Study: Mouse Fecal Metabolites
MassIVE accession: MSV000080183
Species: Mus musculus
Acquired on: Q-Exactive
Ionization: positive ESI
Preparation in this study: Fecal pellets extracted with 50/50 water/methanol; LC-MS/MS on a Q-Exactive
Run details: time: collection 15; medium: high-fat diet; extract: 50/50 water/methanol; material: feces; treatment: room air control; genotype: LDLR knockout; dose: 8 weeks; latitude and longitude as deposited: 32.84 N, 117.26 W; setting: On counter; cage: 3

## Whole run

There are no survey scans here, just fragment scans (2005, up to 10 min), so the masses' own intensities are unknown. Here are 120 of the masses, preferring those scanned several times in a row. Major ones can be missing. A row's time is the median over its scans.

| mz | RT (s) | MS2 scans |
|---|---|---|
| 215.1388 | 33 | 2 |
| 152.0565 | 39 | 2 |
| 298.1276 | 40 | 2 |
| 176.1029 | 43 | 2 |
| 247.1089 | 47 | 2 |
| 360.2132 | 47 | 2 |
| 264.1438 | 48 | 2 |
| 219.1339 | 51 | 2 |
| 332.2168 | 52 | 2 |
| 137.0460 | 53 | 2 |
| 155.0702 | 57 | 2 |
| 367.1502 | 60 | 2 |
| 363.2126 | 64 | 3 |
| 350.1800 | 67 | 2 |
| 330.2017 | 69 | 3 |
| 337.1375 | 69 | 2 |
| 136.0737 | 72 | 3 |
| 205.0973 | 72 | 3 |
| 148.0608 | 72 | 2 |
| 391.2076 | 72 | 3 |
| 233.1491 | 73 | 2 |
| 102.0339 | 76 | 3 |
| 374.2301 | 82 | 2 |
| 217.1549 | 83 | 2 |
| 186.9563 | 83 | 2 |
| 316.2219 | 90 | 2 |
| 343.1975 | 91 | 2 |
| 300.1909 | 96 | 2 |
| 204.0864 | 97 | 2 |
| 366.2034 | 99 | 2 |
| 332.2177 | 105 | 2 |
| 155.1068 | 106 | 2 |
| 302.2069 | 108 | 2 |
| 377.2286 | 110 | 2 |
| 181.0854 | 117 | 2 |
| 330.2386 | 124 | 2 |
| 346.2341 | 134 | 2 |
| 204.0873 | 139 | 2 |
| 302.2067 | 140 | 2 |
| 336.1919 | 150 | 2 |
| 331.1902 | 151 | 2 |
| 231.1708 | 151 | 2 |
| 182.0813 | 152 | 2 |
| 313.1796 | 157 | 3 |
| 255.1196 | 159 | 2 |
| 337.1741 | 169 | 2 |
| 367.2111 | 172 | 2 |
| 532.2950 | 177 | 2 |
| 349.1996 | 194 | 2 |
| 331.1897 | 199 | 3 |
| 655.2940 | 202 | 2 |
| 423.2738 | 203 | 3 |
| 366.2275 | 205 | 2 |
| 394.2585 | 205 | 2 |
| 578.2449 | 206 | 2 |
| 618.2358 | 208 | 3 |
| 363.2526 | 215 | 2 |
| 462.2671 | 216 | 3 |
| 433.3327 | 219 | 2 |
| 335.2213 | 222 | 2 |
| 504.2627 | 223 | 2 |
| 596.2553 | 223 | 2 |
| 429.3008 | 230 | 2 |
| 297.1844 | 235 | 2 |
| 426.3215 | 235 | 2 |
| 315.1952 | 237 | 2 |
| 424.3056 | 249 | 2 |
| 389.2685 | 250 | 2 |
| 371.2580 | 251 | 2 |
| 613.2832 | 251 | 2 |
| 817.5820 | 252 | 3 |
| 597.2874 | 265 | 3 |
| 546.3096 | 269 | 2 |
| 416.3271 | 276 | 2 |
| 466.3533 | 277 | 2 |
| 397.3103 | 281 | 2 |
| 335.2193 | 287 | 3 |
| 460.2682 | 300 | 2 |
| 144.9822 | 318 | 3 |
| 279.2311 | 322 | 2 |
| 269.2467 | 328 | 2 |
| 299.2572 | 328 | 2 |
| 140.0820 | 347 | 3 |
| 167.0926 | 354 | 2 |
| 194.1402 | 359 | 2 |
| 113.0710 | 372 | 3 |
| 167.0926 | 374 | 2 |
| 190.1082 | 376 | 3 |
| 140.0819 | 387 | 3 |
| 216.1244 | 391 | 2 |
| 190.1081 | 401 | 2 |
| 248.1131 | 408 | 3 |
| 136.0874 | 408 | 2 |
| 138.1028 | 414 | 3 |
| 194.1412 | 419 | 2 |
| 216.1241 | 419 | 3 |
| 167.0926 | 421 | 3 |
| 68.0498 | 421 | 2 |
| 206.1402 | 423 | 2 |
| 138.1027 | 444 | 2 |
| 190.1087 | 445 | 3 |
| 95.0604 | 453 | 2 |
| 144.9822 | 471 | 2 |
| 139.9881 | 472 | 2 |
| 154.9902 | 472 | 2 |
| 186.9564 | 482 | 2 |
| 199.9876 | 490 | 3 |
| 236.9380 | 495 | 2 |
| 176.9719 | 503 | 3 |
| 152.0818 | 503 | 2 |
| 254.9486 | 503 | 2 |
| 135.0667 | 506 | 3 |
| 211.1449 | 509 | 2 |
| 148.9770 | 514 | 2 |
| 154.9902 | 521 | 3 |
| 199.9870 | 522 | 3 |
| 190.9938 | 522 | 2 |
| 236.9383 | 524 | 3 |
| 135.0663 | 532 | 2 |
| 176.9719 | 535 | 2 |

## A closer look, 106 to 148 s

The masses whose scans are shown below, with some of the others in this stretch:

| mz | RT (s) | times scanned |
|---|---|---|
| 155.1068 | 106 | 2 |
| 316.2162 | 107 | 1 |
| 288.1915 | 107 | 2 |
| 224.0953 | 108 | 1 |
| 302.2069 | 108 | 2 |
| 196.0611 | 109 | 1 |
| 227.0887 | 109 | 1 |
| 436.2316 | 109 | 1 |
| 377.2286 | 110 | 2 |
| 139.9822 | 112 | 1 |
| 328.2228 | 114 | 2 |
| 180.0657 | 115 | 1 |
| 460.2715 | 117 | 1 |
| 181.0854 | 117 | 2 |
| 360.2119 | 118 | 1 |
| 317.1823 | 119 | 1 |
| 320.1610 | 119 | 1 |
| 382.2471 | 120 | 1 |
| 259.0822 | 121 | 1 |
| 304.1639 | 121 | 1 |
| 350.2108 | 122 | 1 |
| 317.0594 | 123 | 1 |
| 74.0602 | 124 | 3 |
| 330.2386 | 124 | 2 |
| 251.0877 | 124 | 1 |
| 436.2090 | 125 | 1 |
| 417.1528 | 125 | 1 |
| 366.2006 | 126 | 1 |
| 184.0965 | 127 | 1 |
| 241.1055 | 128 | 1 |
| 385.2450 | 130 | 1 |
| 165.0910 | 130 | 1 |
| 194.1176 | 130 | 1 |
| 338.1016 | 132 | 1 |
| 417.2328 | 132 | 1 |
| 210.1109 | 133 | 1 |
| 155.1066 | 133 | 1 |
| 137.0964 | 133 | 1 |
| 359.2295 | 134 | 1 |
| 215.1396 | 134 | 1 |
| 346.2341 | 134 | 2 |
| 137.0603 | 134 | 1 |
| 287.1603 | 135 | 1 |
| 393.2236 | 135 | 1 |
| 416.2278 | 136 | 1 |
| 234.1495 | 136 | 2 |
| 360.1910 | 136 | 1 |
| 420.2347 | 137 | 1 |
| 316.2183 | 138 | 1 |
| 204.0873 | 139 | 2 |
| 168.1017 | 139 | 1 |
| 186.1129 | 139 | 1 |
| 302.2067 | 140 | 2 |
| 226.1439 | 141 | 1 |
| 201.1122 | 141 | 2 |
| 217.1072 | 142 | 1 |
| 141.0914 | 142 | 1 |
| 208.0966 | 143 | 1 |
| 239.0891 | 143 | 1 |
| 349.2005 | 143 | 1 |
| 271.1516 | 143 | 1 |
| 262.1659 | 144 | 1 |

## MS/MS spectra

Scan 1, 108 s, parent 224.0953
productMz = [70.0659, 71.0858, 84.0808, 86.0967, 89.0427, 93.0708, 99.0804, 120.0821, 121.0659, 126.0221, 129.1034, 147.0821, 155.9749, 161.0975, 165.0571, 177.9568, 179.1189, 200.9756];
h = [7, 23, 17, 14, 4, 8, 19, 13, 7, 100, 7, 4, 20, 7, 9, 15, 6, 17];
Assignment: Fragment formulas: 126.0221 C2H8NO3S+, 99.0804 C6H11O+, 84.0808 C5H10N+, 71.0858 C5H11+. C8H18NO4S+; most likely C8H17NO4S as [M+H]+. No structure assigned.
Structure candidates for C8H17NO4S [M+H]+, most likely first:
hexanoyltaurine, CCCCCC(=O)NCCS(=O)(=O)O, p=0.24
CCC(C)CC(=O)NCCS(=O)(=O)O (in silico), p=0.05
something else, p=0.71

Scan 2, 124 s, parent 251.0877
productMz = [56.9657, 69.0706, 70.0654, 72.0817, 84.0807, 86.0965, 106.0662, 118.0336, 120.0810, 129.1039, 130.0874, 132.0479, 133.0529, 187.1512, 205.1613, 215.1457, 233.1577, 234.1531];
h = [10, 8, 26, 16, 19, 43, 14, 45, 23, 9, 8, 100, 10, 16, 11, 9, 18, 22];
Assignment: Low-mass fragments fit 106.0662 C7H8N+, 72.0817 C4H10N+, 69.0706 C5H9+.

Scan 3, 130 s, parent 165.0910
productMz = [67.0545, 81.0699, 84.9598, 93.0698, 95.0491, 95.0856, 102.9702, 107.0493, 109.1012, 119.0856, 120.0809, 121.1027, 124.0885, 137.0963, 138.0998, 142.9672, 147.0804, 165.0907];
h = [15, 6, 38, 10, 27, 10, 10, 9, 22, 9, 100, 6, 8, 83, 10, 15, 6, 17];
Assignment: Mass differences fit CO to 137.0963. Low-mass fragments fit 120.0809 C8H10N+, 109.1012 C8H13+, 95.0856 C7H11+, 93.0698 C7H9+, 67.0545 C5H7+. Commonly read as 120.0809 (phenylalanine immonium), though other structures fit.

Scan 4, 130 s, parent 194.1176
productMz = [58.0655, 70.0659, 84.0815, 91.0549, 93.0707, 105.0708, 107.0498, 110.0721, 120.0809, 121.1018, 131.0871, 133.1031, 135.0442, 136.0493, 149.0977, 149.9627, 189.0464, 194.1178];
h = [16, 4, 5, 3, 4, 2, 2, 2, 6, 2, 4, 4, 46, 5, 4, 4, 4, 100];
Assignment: Assigned product ions: 135.0442 C8H7O2+, 120.0809 C8H10N+, 84.0815 C5H10N+, 58.0655 C3H8N+. C11H16NO2+; most likely C11H15NO2 as [M+H]+. No structure assigned.

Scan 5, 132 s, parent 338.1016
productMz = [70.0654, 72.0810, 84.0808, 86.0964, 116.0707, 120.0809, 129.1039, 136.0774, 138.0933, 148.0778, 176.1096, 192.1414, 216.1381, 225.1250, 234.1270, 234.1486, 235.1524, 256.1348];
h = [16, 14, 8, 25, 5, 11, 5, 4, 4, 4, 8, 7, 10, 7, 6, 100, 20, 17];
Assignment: Low-mass fragments fit 120.0809 C8H10N+, 86.0964 C5H12N+, 84.0808 C5H10N+, 72.0810 C4H10N+, 70.0654 C4H8N+. Commonly read as 86.0964 (leucine or isoleucine immonium), 70.0654 (proline immonium), though other structures fit.

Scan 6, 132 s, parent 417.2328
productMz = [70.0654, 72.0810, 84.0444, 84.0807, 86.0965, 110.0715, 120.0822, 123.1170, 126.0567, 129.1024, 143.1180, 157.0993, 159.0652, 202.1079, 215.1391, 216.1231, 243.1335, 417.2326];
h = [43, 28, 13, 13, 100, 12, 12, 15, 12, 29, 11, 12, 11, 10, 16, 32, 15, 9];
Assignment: Tentative composition C18H33N4O7+.

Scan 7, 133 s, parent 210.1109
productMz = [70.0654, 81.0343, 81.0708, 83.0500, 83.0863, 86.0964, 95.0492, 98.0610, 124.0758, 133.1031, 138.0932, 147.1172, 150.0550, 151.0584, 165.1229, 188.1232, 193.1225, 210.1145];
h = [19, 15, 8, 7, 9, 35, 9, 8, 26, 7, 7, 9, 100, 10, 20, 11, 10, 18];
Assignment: C11H16NO3+; most likely C11H15NO3 as [M+H]+. No structure assigned.

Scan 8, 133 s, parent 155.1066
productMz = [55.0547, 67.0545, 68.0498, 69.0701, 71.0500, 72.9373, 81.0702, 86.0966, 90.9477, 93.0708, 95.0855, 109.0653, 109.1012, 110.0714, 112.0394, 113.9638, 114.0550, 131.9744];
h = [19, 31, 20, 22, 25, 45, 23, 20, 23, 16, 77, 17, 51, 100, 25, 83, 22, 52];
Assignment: Mass differences fit CH2O2 to 109.1012, C2H6O to 109.0653, C2H4O2 to 95.0855. Low-mass fragments fit 109.1012 C8H13+, 95.0855 C7H11+, 81.0702 C6H9+, 71.0500 C4H7O+, 67.0545 C5H7+.

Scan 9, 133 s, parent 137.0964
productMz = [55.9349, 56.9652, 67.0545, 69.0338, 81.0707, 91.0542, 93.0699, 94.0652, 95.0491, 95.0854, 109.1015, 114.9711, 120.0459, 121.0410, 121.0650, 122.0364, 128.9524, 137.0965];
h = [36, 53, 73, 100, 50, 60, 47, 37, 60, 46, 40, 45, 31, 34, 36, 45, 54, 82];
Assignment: Ion formula C9H13O+; adduct and structure open. A better scan would help confirm this.

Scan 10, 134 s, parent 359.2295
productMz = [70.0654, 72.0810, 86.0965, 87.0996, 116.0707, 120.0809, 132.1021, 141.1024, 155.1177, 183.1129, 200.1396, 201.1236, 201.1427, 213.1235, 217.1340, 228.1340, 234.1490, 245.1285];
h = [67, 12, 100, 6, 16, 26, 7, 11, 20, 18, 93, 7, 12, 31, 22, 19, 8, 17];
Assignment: Assigned product ions: 217.1340 C13H17N2O+, 213.1235 C10H17N2O3+, 200.1396 C9H18N3O2+, 120.0809 C8H10N+, 86.0965 C5H12N+, 70.0654 C4H8N+. [M+H]+ of C16H30N4O5; a weak lead is Asn-Leu-Ile, CCC(C)C(NC(=O)C(CC(C)C)NC(=O)C(N)CC(N)=O)C(=O)O or something close to it. Class: Polypeptides.

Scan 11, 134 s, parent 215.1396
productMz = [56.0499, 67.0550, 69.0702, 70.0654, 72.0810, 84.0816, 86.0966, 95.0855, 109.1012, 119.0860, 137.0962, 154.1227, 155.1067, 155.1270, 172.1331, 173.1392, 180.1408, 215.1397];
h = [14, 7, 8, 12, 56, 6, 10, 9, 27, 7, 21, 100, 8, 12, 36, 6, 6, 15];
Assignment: C10H19N2O3+; most likely C10H18N2O3 as [M+H]+. No structure assigned. A better scan would help confirm this.
Structure candidates for C10H18N2O3 [M+H]+, most likely first:
Dethiobiotin, CC1NC(=O)NC1CCCCCC(=O)O, p=0.43
something else, p=0.57

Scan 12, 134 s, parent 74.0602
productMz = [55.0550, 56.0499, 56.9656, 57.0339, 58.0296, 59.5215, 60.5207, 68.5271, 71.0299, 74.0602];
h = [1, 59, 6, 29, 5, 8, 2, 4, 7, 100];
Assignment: Assigned product ions: 58.0296 C2H4NO+, 57.0339 C3H5O+, 56.0499 C3H6N+. C3H8NO+; most likely C3H7NO as [M+H]+. No structure assigned.
Structure candidates for C3H7NO [M+H]+, most likely first:
Aminoacetone, CC(=O)CN, p=0.27
Propanamide, CCC(N)=O, p=0.04
3-Aminopropanal, NCCC=O, p=0.03
something else, p=0.66

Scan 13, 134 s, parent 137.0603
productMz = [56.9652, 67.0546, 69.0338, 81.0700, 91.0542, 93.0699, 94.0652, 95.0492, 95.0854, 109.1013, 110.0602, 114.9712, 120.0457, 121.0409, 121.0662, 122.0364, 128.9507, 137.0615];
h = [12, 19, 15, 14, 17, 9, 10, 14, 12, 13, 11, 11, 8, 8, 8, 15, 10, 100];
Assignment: Possibly a dimer of the ion at 69.0338. Mass differences fit C2H2O to 95.0492, CO2 to 93.0699, CH2O2 to 91.0542. Low-mass fragments fit 93.0699 C7H9+, 91.0542 C7H7+, 81.0700 C6H9+, 67.0546 C5H7+. Commonly read as 91.0542 (benzyl or tropylium), though other structures fit.

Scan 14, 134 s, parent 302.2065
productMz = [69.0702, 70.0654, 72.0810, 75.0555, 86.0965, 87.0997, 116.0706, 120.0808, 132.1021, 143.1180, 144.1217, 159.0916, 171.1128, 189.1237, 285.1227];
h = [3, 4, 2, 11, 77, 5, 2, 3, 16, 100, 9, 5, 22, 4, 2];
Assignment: Assigned product ions: 171.1128 C8H15N2O2+, 159.0916 C10H11N2+, 143.1180 C7H15N2O+, 132.1021 C6H14NO2+, 86.0965 C5H12N+, 75.0555 C2H7N2O+. C14H28N3O4+; most likely C14H27N3O4 as [M+H]+. No structure assigned.
Structure candidates for C14H27N3O4 [M+H]+, most likely first:
Gly-Ile-Ile, CCC(C)C(NC(=O)C(NC(=O)CN)C(C)CC)C(=O)O, p=0.17
Gly-Leu-Ile, CCC(C)C(NC(=O)C(CC(C)C)NC(=O)CN)C(=O)O, p=0.05
Gly-Ile-Leu, CCC(C)C(NC(=O)CN)C(=O)NC(CC(C)C)C(=O)O, p=0.04
something else, p=0.74

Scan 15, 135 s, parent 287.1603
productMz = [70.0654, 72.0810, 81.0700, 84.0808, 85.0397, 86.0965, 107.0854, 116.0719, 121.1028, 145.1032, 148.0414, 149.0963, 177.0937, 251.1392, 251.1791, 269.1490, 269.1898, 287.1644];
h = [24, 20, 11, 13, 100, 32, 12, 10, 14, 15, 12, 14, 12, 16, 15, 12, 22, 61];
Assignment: Tentative formulas, best first: C13H23N2O5+ 0.60. The first would be C13H22N2O5 as [M+H]+. If C13H23N2O5+: fragment formulas: 251.1392 C13H19N2O3+, 149.0963 C10H13O+, 86.0965 C5H12N+, 85.0397 C3H5N2O+, 72.0810 C4H10N+, 70.0654 C4H8N+. Mass differences fit H2O to 269.1490, 2 H2O to 251.1392, C8H13NO5 to 84.0808.

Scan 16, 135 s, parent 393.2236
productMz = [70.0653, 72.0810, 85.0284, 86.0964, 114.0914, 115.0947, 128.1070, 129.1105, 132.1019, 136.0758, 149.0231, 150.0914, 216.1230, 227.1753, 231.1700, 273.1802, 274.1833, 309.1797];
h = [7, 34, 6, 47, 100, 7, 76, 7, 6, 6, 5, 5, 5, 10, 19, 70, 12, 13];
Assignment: Peaks explained: 273.1802 C13H25N2O4+, 231.1700 C11H23N2O3+, 128.1070 C7H14NO+, 114.0914 C6H12NO+, 86.0964 C5H12N+, 72.0810 C4H10N+. C17H33N2O8+; most likely C17H32N2O8 as [M+H]+. No structure assigned. Class: Carboxylic acids and derivatives.

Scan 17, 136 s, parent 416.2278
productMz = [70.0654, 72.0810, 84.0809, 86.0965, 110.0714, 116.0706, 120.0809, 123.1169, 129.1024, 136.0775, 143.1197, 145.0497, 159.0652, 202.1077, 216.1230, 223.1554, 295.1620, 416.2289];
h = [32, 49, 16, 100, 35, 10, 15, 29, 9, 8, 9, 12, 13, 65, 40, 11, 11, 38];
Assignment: C21H30N5O4+; most likely C21H29N5O4 as [M+H]+. No structure assigned. A better scan would help confirm this.

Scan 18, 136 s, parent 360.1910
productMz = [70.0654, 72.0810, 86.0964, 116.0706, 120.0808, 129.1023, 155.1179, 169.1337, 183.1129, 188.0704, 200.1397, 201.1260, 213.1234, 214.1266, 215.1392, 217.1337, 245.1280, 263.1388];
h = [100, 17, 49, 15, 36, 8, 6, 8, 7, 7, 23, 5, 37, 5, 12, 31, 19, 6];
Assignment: Fragment formulas: 213.1234 C10H17N2O3+, 120.0808 C8H10N+, 86.0964 C5H12N+, 70.0654 C4H8N+. Likely Phe-Pro-Pro, NC(Cc1ccccc1)C(=O)N1CCCC1C(=O)N1CCCC1C(=O)O or a close isomer (C19H25N3O4, [M+H]+). Class: Polypeptides.

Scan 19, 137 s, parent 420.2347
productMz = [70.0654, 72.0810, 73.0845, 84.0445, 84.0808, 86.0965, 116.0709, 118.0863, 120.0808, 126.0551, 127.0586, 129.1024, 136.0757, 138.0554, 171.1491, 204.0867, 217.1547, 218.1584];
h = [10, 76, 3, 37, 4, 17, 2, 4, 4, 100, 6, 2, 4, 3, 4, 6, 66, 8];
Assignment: Peaks explained: 217.1547 C10H21N2O3+, 126.0551 C6H8NO2+, 72.0810 C4H10N+. Tentative composition C18H34N3O8+.

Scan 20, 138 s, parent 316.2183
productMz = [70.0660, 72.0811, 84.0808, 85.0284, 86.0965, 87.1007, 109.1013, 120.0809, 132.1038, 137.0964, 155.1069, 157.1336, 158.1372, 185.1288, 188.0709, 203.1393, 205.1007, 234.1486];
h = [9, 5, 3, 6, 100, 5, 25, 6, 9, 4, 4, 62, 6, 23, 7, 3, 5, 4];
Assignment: Low-mass fragments fit 109.1013 C8H13+, 86.0965 C5H12N+, 85.0284 C4H5O2+, 72.0811 C4H10N+, 70.0660 C4H8N+. Commonly read as 86.0965 (leucine or isoleucine immonium), though other structures fit.

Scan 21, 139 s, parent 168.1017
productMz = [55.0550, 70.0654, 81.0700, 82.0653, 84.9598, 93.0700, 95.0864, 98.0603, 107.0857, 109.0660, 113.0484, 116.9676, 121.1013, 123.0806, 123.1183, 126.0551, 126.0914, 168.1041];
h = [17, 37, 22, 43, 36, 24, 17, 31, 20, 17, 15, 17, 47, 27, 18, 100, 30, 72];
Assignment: Tentative formulas, best first: C9H14NO2+ 0.89. The first would be C9H13NO2 as [M+H]+. If C9H14NO2+: assigned ions: 126.0551 C6H8NO2+, 98.0603 C5H8NO+, 82.0653 C5H8N+, 70.0654 C4H8N+. Mass differences fit C2H2O to 126.0914, C3H6 to 126.0551, CH3NO to 123.0806, C2H5NO2 to 93.0700.

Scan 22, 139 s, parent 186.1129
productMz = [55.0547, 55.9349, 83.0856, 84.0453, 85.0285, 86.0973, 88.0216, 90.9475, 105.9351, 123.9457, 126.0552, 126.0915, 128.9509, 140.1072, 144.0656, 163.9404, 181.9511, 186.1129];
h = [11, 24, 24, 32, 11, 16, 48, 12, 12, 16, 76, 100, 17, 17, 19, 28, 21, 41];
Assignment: C9H16NO3+; most likely C9H15NO3 as [M+H]+. No structure assigned.

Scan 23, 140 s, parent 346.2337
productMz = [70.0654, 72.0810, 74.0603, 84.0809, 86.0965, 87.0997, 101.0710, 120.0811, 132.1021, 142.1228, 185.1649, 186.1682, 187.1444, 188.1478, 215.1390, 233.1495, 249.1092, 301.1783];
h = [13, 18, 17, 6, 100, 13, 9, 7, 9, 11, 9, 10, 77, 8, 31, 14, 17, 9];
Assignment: Fragments: 215.1390 C10H19N2O3+, 187.1444 C9H19N2O2+, 86.0965 C5H12N+. [M+H]+ of C16H31N3O5; a weak lead is Thr-Leu-Ile, CCC(C)C(NC(=O)C(CC(C)C)NC(=O)C(N)C(C)O)C(=O)O or something close to it.

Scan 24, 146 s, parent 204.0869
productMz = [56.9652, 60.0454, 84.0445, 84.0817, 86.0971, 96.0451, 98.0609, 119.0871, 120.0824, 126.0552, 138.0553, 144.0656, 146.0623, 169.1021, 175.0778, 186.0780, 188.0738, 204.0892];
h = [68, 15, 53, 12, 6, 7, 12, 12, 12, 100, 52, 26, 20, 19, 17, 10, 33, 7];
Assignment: Fragment formulas: 126.0552 C6H8NO2+, 84.0445 C4H6NO+. [M+H-H2O]+ of C8H15NO6; a weak lead is N-acetylglucosamine, CC(=O)NC1C(O)OC(CO)C(O)C1O or something close to it. Class: Organooxygen compounds.
Structure candidates for C8H15NO6 [M+H-H2O]+, most likely first:
N-acetylglucosamine, CC(=O)NC1C(O)OC(CO)C(O)C1O, p=0.36
N-Acetyl-D-Mannosamine, CC(=O)NC(C=O)C(O)C(O)C(O)CO, p=0.04
CC(=O)NC1C(O)C(O)OC(CO)C1O, p=0.03
something else, p=0.57

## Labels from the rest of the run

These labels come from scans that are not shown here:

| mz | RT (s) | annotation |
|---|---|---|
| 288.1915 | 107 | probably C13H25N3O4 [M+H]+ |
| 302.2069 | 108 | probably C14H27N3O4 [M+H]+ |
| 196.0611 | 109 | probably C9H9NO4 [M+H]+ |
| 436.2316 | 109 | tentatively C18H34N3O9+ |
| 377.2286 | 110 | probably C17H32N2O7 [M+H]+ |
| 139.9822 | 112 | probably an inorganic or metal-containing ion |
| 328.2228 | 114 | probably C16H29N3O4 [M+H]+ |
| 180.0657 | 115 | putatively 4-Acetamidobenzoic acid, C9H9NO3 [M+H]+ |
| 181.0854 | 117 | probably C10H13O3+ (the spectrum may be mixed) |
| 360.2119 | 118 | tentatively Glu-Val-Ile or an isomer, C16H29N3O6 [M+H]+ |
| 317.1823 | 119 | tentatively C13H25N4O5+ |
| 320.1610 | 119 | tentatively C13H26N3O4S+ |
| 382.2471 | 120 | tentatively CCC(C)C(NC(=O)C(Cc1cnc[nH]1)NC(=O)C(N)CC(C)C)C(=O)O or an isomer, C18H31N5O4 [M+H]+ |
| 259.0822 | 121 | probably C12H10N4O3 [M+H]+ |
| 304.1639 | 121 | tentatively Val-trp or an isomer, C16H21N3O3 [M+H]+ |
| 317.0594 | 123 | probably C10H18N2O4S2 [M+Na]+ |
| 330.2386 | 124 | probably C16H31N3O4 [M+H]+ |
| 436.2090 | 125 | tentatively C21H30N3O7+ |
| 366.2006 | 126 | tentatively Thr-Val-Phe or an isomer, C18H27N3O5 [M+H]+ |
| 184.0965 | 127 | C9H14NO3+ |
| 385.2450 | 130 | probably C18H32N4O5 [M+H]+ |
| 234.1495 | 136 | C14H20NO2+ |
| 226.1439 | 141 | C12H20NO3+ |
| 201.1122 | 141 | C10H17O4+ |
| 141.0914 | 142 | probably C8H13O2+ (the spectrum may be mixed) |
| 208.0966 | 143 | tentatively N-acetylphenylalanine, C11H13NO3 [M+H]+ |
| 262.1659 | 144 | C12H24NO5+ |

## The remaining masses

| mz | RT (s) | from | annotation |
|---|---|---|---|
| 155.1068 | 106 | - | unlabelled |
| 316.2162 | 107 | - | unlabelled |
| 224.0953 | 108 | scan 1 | probably C8H17NO4S [M+H]+ |
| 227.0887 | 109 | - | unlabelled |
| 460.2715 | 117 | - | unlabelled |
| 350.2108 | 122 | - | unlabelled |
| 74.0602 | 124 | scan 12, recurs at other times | probably C3H7NO [M+H]+ (perhaps background, or a peak's tail) |
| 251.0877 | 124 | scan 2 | unlabelled |
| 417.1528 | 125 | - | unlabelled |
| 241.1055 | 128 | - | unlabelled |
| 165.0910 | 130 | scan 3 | unlabelled |
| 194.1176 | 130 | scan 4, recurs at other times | probably C11H15NO2 [M+H]+ (perhaps background, or a peak's tail) |
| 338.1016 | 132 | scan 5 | unlabelled |
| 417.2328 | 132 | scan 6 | tentatively C18H33N4O7+ |
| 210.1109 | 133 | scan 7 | probably C11H15NO3 [M+H]+ |
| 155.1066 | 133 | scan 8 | unlabelled |
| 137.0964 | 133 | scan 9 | probably C9H13O+ |
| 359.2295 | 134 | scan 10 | tentatively Asn-Leu-Ile or an isomer, C16H30N4O5 [M+H]+ |
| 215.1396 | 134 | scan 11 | probably C10H18N2O3 [M+H]+ |
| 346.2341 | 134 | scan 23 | tentatively Thr-Leu-Ile or an isomer, C16H31N3O5 [M+H]+ |
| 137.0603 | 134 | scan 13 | unlabelled |
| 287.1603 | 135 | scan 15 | unlabelled |
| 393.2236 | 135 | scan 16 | probably C17H32N2O8 [M+H]+ |
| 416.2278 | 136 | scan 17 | probably C21H29N5O4 [M+H]+ |
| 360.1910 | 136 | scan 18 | likely Phe-Pro-Pro or an isomer, C19H25N3O4 [M+H]+ |
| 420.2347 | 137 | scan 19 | tentatively C18H34N3O8+ |
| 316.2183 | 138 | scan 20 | unlabelled |
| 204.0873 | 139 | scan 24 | tentatively N-acetylglucosamine or an isomer, C8H15NO6 [M+H-H2O]+ |
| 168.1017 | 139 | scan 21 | unlabelled |
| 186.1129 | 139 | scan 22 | probably C9H15NO3 [M+H]+ |
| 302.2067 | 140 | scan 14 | probably C14H27N3O4 [M+H]+ |
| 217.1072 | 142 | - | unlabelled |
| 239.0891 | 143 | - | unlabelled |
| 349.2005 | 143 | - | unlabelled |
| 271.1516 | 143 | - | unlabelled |